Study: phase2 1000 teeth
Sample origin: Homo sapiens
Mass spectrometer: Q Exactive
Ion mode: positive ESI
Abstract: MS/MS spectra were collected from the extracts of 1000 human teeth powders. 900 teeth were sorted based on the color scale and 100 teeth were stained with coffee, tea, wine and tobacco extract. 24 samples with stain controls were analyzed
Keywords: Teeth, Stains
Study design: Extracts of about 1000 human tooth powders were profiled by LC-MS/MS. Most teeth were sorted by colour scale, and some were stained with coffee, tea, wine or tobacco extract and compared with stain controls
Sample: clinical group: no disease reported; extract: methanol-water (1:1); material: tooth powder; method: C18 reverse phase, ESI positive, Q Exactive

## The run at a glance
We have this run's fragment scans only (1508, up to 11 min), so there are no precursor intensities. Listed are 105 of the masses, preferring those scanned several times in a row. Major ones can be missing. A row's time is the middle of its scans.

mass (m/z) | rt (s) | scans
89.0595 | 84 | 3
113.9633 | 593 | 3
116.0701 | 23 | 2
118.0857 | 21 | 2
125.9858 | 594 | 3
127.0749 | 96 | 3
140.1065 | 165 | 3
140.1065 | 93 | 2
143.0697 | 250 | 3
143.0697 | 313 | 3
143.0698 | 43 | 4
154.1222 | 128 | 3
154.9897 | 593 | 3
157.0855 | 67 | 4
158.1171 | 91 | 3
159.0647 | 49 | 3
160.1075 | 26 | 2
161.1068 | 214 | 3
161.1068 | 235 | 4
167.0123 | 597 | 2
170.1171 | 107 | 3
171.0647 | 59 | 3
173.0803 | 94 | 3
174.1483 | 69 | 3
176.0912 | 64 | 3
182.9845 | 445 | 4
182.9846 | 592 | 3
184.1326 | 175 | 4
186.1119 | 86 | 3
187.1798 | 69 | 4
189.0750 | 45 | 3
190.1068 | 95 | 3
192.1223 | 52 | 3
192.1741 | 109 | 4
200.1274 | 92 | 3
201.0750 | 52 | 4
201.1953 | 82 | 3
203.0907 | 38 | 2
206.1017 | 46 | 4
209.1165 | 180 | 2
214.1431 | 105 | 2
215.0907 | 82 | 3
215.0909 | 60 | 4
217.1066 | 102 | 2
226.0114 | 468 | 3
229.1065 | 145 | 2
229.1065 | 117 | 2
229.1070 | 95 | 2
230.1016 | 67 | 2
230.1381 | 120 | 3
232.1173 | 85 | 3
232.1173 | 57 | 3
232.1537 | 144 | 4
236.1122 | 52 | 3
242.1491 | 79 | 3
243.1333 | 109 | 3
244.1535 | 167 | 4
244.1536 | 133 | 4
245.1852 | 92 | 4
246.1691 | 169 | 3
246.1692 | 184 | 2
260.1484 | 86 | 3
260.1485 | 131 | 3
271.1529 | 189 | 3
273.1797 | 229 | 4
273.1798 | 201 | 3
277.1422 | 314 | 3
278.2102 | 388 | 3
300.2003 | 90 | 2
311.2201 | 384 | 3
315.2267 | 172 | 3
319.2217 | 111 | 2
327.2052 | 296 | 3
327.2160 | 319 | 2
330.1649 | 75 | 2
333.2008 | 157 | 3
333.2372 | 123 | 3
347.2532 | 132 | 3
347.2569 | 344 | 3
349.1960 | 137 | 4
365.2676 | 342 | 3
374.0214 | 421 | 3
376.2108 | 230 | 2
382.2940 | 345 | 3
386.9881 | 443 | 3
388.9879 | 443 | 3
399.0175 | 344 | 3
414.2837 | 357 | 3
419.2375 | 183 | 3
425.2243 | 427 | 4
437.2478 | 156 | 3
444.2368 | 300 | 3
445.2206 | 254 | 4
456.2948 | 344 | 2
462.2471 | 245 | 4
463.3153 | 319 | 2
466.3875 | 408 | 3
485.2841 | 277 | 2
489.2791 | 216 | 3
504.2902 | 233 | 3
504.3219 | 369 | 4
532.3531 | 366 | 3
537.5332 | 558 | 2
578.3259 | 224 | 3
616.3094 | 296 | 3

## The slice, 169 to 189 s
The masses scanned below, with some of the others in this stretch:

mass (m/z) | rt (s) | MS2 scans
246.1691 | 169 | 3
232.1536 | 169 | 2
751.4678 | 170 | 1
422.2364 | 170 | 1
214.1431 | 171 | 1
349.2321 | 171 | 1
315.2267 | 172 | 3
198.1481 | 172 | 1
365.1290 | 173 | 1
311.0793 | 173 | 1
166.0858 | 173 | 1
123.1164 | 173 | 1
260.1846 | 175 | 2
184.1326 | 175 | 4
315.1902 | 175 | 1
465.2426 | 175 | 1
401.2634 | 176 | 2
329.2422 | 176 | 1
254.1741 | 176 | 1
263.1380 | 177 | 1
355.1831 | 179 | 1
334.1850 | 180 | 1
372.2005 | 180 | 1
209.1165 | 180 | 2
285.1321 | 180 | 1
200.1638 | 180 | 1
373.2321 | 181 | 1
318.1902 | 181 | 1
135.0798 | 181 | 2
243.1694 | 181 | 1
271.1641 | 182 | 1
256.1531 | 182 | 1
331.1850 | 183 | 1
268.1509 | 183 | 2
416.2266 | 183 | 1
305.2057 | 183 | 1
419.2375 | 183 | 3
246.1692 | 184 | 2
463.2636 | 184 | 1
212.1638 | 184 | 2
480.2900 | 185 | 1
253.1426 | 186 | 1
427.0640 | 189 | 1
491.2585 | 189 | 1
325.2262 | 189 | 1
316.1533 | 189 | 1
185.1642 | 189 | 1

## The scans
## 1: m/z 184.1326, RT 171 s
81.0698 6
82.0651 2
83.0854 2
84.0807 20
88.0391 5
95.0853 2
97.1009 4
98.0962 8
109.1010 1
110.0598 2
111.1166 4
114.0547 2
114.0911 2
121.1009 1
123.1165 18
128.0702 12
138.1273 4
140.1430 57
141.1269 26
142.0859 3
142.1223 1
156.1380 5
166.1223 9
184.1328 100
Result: The ion is C10H18NO2+.
Peak formulas, by exact mass:
81.0698: C6H9+ (C4H9NO2 lost)
83.0854: C6H11+ (C4H7NO2 lost)
84.0807: C5H10N+ (C5H8O2 lost)
88.0391: C3H6NO2+ (C7H12 lost)
97.1009: C7H13+ (C3H5NO2 lost)
98.0962: C6H12N+ (C4H6O2 lost)
110.0598: C6H8NO+ (C4H10O lost)
111.1166: C8H15+ (C2H3NO2 lost)
114.0547: C5H8NO2+ (C5H10 lost)
114.0911: C6H12NO+ (C4H6O lost)
123.1165: C9H15+ (CH3NO2 lost)
128.0702: C6H10NO2+ (C4H8 lost)
138.1273: C9H16N+ (CH2O2 lost)
140.1430: C9H18N+ (CO2 lost)
141.1269: C9H17O+ (HNCO lost)
142.0859: C7H12NO2+ (C3H6 lost)
156.1380: C9H18NO+ (CO lost)
166.1223: C10H16NO+ (H2O lost)
184.1328: precursor

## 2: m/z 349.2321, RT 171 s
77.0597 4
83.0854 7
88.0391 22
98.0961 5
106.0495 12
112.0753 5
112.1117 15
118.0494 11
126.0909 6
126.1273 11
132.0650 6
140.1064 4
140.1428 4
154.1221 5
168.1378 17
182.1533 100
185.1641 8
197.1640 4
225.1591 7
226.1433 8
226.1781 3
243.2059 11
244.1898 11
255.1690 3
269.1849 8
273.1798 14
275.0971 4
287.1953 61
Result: Best ion formula, uncertain: C16H33N2O6+.
Peak formulas, by exact mass:
77.0597: C3H9O2+
83.0854: C6H11+
88.0391: C3H6NO2+
98.0961: C6H12N+
106.0495: C3H8NO3+
112.0753: C6H10NO+
112.1117: C7H14N+
118.0494: C4H8NO3+
126.0909: C7H12NO+
126.1273: C8H16N+
132.0650: C5H10NO3+
154.1221: C9H16NO+ (C7H17NO5 lost)
168.1378: C10H18NO+ (C6H15NO5 lost)
182.1533: C11H20NO+ (C5H13NO5 lost)
185.1641: C10H21N2O+ (C6H12O5 lost)
243.2059: C13H27N2O2+ (C3H6O4 lost)
244.1898: C13H26NO3+ (C3H7NO3 lost)
269.1849: C14H25N2O3+
273.1798: C13H25N2O4+ (C3H8O2 lost)
287.1953: C14H27N2O4+ (C2H6O2 lost)

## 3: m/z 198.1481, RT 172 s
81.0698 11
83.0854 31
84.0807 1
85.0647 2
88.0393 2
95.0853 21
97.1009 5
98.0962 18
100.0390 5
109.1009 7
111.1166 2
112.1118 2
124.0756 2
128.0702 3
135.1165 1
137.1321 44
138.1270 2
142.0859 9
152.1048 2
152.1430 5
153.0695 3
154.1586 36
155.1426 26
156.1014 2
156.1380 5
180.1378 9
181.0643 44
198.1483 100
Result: The ion is C11H20NO2+.
Peak formulas, by exact mass:
81.0698: C6H9+ (C5H11NO2 lost)
83.0854: C6H11+ (C5H9NO2 lost)
85.0647: C5H9O+ (C6H11NO lost)
88.0393: C3H6NO2+ (C8H14 lost)
95.0853: C7H11+ (C4H9NO2 lost)
97.1009: C7H13+ (C4H7NO2 lost)
98.0962: C6H12N+ (C5H8O2 lost)
100.0390: C4H6NO2+ (C7H14 lost)
109.1009: C8H13+ (C3H7NO2 lost)
112.1118: C7H14N+ (C4H6O2 lost)
124.0756: C7H10NO+ (C4H10O lost)
128.0702: C6H10NO2+ (C5H10 lost)
137.1321: C10H17+ (CH3NO2 lost)
138.1270: C9H16N+ (C2H4O2 lost)
142.0859: C7H12NO2+ (C4H8 lost)
152.1430: C10H18N+ (CH2O2 lost)
154.1586: C10H20N+ (CO2 lost)
155.1426: C10H19O+ (HNCO lost)
156.1014: C8H14NO2+ (C3H6 lost)
156.1380: C9H18NO+ (C2H2O lost)
180.1378: C11H18NO+ (H2O lost)
198.1483: precursor

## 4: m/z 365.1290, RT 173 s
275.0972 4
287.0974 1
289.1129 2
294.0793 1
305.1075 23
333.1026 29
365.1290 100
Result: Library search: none. Ranked ion formulas (unconfirmed): C22H22O3P+ 0.61. Mass differences fit CH4O to 333.1026, C2H4O2 to 305.1075.

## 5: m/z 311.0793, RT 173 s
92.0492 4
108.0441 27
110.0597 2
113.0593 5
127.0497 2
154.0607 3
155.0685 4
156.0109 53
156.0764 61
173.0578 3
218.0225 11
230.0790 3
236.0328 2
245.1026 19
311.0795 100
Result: Neutral formula C12H14N4O4S ([M+H]+); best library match Sulfadimethoxine, SMILES COc1cc(NS(=O)(=O)c2ccc(N)cc2)nc(OC)n1.
Peak formulas, by exact mass:
92.0492: C6H6N+ from *c1ccc(N)cc1
108.0441: C6H6NO+
110.0597: C6H8NO+
127.0497: C5H7N2O2+ (C7H8N2O2S lost)
154.0607: C6H8N3O2+ from *Nc1cc(OC)nc(OC)n1
156.0109: C6H6NO2S+ from *S(=O)(=O)c1ccc(N)cc1
156.0764: C6H10N3O2+ from *Nc1cc(OC)nc(OC)n1
218.0225: C6H8N3O4S+ from *S(=O)(=O)Nc1cc(OC)nc(OC)n1
245.1026: C12H13N4O2+ (H2O2S lost)
311.0795: precursor

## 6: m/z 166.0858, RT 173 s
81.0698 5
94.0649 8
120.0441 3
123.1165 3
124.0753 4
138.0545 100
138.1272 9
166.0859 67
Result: [M+H]+ of C9H11NO2; best candidate, uncertain: benzocaine, CCOC(=O)c1ccc(N)cc1.
Peak formulas, by exact mass:
81.0698: C6H9+ (C3H3NO2 lost)
94.0649: C6H8N+ (C3H4O2 lost)
124.0753: C7H10NO+ (C2H2O lost)
138.0545: C7H8NO2+ (C2H4 lost)
166.0859: precursor
Chance of each structure for C9H11NO2 [M+H]+:
benzocaine, CCOC(=O)c1ccc(N)cc1 0.66
Ethyl 3-aminobenzoate, CCOC(=O)c1cccc(N)c1 0.10
none of these 0.24

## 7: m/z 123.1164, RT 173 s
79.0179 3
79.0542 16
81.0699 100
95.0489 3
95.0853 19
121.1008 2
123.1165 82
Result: The ion is C9H15+.
Peak formulas, by exact mass:
79.0542: C6H7+ (C3H8 lost)
81.0699: C6H9+ (C3H6 lost)
95.0853: C7H11+ (C2H4 lost)
123.1165: precursor

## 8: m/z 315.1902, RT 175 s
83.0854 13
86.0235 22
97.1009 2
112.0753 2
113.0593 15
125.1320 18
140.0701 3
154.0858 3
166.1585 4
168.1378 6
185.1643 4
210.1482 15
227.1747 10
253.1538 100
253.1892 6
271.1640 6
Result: Ion C15H27N2O5+, likely [M+H]+ of C15H26N2O5; structure open.
Peak formulas, by exact mass:
83.0854: C6H11+
86.0235: C3H4NO2+
113.0593: C6H9O2+
125.1320: C9H17+ (C6H10N2O5 lost)
168.1378: C10H18NO+ (C5H9NO4 lost)
210.1482: C12H20NO2+ (C3H7NO3 lost)
227.1747: C12H23N2O2+ (C3H4O3 lost)
253.1538: C13H21N2O3+ (C2H6O2 lost)
271.1640: C13H23N2O4+ (C2H4O lost)

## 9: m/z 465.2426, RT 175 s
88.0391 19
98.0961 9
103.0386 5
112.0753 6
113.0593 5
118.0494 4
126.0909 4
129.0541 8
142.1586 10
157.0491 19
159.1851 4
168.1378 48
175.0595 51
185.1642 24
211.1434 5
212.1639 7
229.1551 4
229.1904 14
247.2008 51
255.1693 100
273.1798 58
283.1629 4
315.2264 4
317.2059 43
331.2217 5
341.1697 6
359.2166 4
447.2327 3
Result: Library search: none. No confident formula. Low-mass fragments fit 168.1378 C10H18NO+, 157.0491 C7H9O4+, 142.1586 C9H20N+, 129.0541 C6H9O3+, 113.0593 C6H9O2+, 112.0753 C6H10NO+, 98.0961 C6H12N+, 88.0391 C3H6NO2+.

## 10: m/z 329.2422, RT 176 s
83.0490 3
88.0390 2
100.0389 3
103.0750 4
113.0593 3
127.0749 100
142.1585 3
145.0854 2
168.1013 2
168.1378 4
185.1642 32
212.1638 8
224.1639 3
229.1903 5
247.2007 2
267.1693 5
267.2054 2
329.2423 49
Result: Best ion formula, uncertain: C17H33N2O4+.
Peak formulas, by exact mass:
127.0749: C7H11O2+
185.1642: C10H21N2O+ (C7H12O3 lost)
212.1638: C12H22NO2+ (C5H11NO2 lost)
229.1903: C12H25N2O2+ (C5H8O2 lost)
267.1693: C14H23N2O3+
329.2423: precursor

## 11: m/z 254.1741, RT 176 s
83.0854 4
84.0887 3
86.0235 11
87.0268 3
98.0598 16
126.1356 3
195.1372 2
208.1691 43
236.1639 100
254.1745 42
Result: Ion C14H24NO3+, likely [M+H]+ of C14H23NO3; structure open.
Peak formulas, by exact mass:
86.0235: C3H4NO2+ (C11H20O lost)
98.0598: C5H8NO+ (C9H16O2 lost)
208.1691: C13H22NO+ (CH2O2 lost)
236.1639: C14H22NO2+ (H2O lost)
254.1745: precursor
Chance of each structure for C14H23NO3 [M+H]+:
CC1(C(=O)O)CCC(C(=O)N2CCCC2)C1(C)C 0.07
Myxofacycline B, CCCCCCCc1cc(CCCC(=O)O)no1 0.06
O=C(O)CCCC(=O)N1CCCC2CCCCC21 0.04
CC(C)C1CC(C2CC(C(C)C)C(=O)O2)NC1=O 0.03
none of these 0.80

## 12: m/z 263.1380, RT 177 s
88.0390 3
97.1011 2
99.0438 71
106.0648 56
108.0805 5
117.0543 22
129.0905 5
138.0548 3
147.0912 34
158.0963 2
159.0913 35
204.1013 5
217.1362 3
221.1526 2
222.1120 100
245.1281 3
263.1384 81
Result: The ion is C14H19N2O3+.
Peak formulas, by exact mass:
99.0438: C5H7O2+ (C9H12N2O lost)
106.0648: C7H8N+ (C7H11NO3 lost)
108.0805: C7H10N+ (C7H9NO3 lost)
117.0543: C5H9O3+ (C9H10N2 lost)
129.0905: C7H13O2+ (C7H6N2O lost)
147.0912: C9H11N2+ (C5H8O3 lost)
159.0913: C10H11N2+ (C4H8O3 lost)
204.1013: C12H14NO2+ (C2H5NO lost)
222.1120: C12H16NO3+ (C2H3N lost)
263.1384: precursor

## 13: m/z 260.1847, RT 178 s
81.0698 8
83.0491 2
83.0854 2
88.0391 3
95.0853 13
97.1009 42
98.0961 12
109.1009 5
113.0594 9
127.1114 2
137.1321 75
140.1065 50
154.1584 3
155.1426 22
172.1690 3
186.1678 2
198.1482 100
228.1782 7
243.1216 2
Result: The ion is C13H26NO4+.
Peak formulas, by exact mass:
81.0698: C6H9+ (C7H17NO4 lost)
95.0853: C7H11+ (C6H15NO4 lost)
97.1009: C7H13+ (C6H13NO4 lost)
98.0961: C6H12N+ (C7H14O4 lost)
109.1009: C8H13+ (C5H13NO4 lost)
113.0594: C6H9O2+ (C7H17NO2 lost)
137.1321: C10H17+ (C3H9NO4 lost)
140.1065: C8H14NO+ (C5H12O3 lost)
155.1426: C10H19O+ (C3H7NO3 lost)
198.1482: C11H20NO2+ (C2H6O2 lost)

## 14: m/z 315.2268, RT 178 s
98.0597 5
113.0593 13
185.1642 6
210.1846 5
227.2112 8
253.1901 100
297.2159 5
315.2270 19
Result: Ion C16H31N2O4+, likely [M+H]+ of C16H30N2O4; structure open.
Peak formulas, by exact mass:
98.0597: C5H8NO+
113.0593: C6H9O2+
185.1642: C10H21N2O+ (C6H10O3 lost)
210.1846: C13H24NO+ (C3H7NO3 lost)
227.2112: C13H27N2O+ (C3H4O3 lost)
253.1901: C14H25N2O2+ (C2H6O2 lost)
297.2159: C16H29N2O3+ (H2O lost)
315.2270: precursor

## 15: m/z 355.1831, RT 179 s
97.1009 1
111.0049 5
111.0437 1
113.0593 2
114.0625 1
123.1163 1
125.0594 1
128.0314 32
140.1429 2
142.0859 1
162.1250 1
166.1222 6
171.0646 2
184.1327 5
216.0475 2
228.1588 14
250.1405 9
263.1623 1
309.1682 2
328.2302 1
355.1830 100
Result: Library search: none. No confident formula. Low-mass fragments fit 171.0646 C8H11O4+, 166.1222 C10H16NO+, 140.1429 C9H18N+, 113.0593 C6H9O2+.

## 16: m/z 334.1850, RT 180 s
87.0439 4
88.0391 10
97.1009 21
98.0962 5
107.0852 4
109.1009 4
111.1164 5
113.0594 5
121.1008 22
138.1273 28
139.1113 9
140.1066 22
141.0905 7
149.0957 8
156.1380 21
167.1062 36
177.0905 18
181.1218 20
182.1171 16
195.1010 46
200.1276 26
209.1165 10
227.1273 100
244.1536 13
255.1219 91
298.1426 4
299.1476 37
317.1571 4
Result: The ion is C15H28NO7+.
Peak formulas, by exact mass:
87.0439: C4H7O2+
97.1009: C7H13+
107.0852: C8H11+
109.1009: C8H13+
111.1164: C8H15+
113.0594: C6H9O2+
121.1008: C9H13+
139.1113: C9H15O+ (C6H13NO6 lost)
141.0905: C8H13O2+ (C7H15NO5 lost)
149.0957: C10H13O+
156.1380: C9H18NO+ (C6H10O6 lost)
167.1062: C10H15O2+ (C5H13NO5 lost)
177.0905: C11H13O2+
181.1218: C11H17O2+ (C4H11NO5 lost)
182.1171: C10H16NO2+ (C5H12O5 lost)
200.1276: C10H18NO3+ (C5H10O4 lost)
209.1165: C12H17O3+
227.1273: C12H19O4+ (C3H9NO3 lost)
244.1536: C12H22NO4+ (C3H6O3 lost)
255.1219: C13H19O5+
299.1476: C15H23O6+ (H2O + NH3 lost)

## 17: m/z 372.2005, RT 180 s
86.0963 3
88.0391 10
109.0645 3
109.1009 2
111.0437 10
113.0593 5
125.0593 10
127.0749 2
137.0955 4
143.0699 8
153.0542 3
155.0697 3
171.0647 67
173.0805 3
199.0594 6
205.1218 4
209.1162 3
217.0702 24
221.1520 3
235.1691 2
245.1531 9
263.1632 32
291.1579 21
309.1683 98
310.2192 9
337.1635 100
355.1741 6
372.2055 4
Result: The ion is C18H30NO7+.
Peak formulas, by exact mass:
111.0437: C6H7O2+
113.0593: C6H9O2+
125.0593: C7H9O2+
143.0699: C7H11O3+
171.0647: C8H11O4+
199.0594: C9H11O5+ (C9H19NO2 lost)
217.0702: C9H13O6+ (C9H17NO lost)
245.1531: C16H21O2+
263.1632: C16H23O3+ (C2H7NO4 lost)
291.1579: C17H23O4+
309.1683: C17H25O5+ (CH5NO2 lost)
337.1635: C18H25O6+ (H2O + NH3 lost)
355.1741: C18H27O7+ (NH3 lost)

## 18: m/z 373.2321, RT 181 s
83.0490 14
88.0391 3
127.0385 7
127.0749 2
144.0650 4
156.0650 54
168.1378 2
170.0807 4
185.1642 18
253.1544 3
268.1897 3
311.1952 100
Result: Best ion formula, uncertain: C18H33N2O6+.
Peak formulas, by exact mass:
83.0490: C5H7O+
127.0385: C6H7O3+
156.0650: C7H10NO3+
185.1642: C10H21N2O+ (C8H12O5 lost)
311.1952: C16H27N2O4+ (C2H6O2 lost)
Chance of each structure for C18H32N2O6 [M+H]+:
TMC-96, CC(C)CC(=O)NC(C(=O)NC(CC(C)C)C(=O)C1(CO)CO1)C(C)O 0.17
none of these 0.83

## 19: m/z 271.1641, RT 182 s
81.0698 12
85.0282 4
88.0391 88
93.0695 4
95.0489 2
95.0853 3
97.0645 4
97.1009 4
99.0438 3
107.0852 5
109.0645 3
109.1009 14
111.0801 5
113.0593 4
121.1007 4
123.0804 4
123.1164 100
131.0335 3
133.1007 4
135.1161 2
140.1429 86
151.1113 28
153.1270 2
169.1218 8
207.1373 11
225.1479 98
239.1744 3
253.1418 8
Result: The ion is C13H23N2O4+. Another ion of the same compound would help confirm this.
Peak formulas, by exact mass:
81.0698: C6H9+ (C7H14N2O4 lost)
88.0391: C3H6NO2+ (C10H17NO2 lost)
93.0695: C7H9+ (C6H14N2O4 lost)
97.1009: C7H13+ (C6H10N2O4 lost)
107.0852: C8H11+ (C5H12N2O4 lost)
109.1009: C8H13+ (C5H10N2O4 lost)
111.0801: C7H11O+ (C6H12N2O3 lost)
121.1007: C9H13+ (C4H10N2O4 lost)
123.1164: C9H15+ (C4H8N2O4 lost)
140.1429: C9H18N+ (C4H5NO4 lost)
151.1113: C10H15O+ (C3H8N2O3 lost)
169.1218: C10H17O2+ (C3H6N2O2 lost)

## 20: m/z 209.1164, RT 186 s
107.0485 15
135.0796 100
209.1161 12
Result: The ion is C12H17O3+.
Peak formulas, by exact mass:
107.0485: C7H7O+ (C5H10O2 lost)
135.0796: C9H11O+ (C3H6O2 lost)
209.1161: precursor

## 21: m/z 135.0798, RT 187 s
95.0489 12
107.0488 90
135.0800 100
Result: The ion is C9H11O+. Class: Phenol ethers.
Peak formulas, by exact mass:
95.0489: C6H7O+ (C3H4 lost)
107.0488: C7H7O+ (C2H4 lost)
135.0800: precursor

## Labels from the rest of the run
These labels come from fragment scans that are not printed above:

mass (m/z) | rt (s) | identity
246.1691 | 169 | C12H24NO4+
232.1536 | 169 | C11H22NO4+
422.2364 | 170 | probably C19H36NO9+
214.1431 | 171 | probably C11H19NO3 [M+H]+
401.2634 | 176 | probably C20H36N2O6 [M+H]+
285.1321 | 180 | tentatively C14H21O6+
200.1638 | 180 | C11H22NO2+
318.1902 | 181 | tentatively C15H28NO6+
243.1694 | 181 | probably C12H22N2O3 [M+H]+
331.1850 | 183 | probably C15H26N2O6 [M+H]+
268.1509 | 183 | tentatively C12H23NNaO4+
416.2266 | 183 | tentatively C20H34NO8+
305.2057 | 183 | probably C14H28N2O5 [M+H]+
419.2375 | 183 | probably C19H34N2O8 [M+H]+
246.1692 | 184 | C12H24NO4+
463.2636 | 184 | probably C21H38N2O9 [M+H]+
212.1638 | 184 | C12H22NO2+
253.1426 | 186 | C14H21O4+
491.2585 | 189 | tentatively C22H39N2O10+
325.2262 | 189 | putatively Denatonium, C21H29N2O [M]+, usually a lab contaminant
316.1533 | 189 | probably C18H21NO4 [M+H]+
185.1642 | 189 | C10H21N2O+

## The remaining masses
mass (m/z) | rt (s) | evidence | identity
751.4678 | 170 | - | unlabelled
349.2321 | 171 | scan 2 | tentatively C16H33N2O6+
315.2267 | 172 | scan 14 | probably C16H30N2O4 [M+H]+
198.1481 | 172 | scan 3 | C11H20NO2+
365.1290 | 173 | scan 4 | unlabelled
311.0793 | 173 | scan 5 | putatively Sulfadimethoxine, C12H14N4O4S [M+H]+, often an added standard
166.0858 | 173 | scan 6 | tentatively benzocaine, C9H11NO2 [M+H]+
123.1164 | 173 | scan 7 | C9H15+
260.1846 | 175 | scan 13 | C13H26NO4+
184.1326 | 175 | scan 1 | C10H18NO2+
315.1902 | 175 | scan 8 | probably C15H26N2O5 [M+H]+
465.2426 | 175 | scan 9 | unlabelled
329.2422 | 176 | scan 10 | tentatively C17H33N2O4+
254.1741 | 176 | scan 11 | probably C14H23NO3 [M+H]+
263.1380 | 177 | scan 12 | C14H19N2O3+
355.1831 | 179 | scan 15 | unlabelled
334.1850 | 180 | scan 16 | C15H28NO7+
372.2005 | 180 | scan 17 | C18H30NO7+
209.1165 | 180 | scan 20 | C12H17O3+
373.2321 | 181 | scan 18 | tentatively C18H33N2O6+
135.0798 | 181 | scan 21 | C9H11O+
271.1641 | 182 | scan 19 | probably C13H23N2O4+
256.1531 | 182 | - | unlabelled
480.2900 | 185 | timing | probably [M+NH4]+ of the molecule that gives 463.2636 (C21H38N2O9)
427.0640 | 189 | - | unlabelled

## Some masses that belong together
- At 184 s, 2 masses probably come from one molecule, C21H38N2O9: 463.2636 [M+H]+ and 480.2900 [M+NH4]+.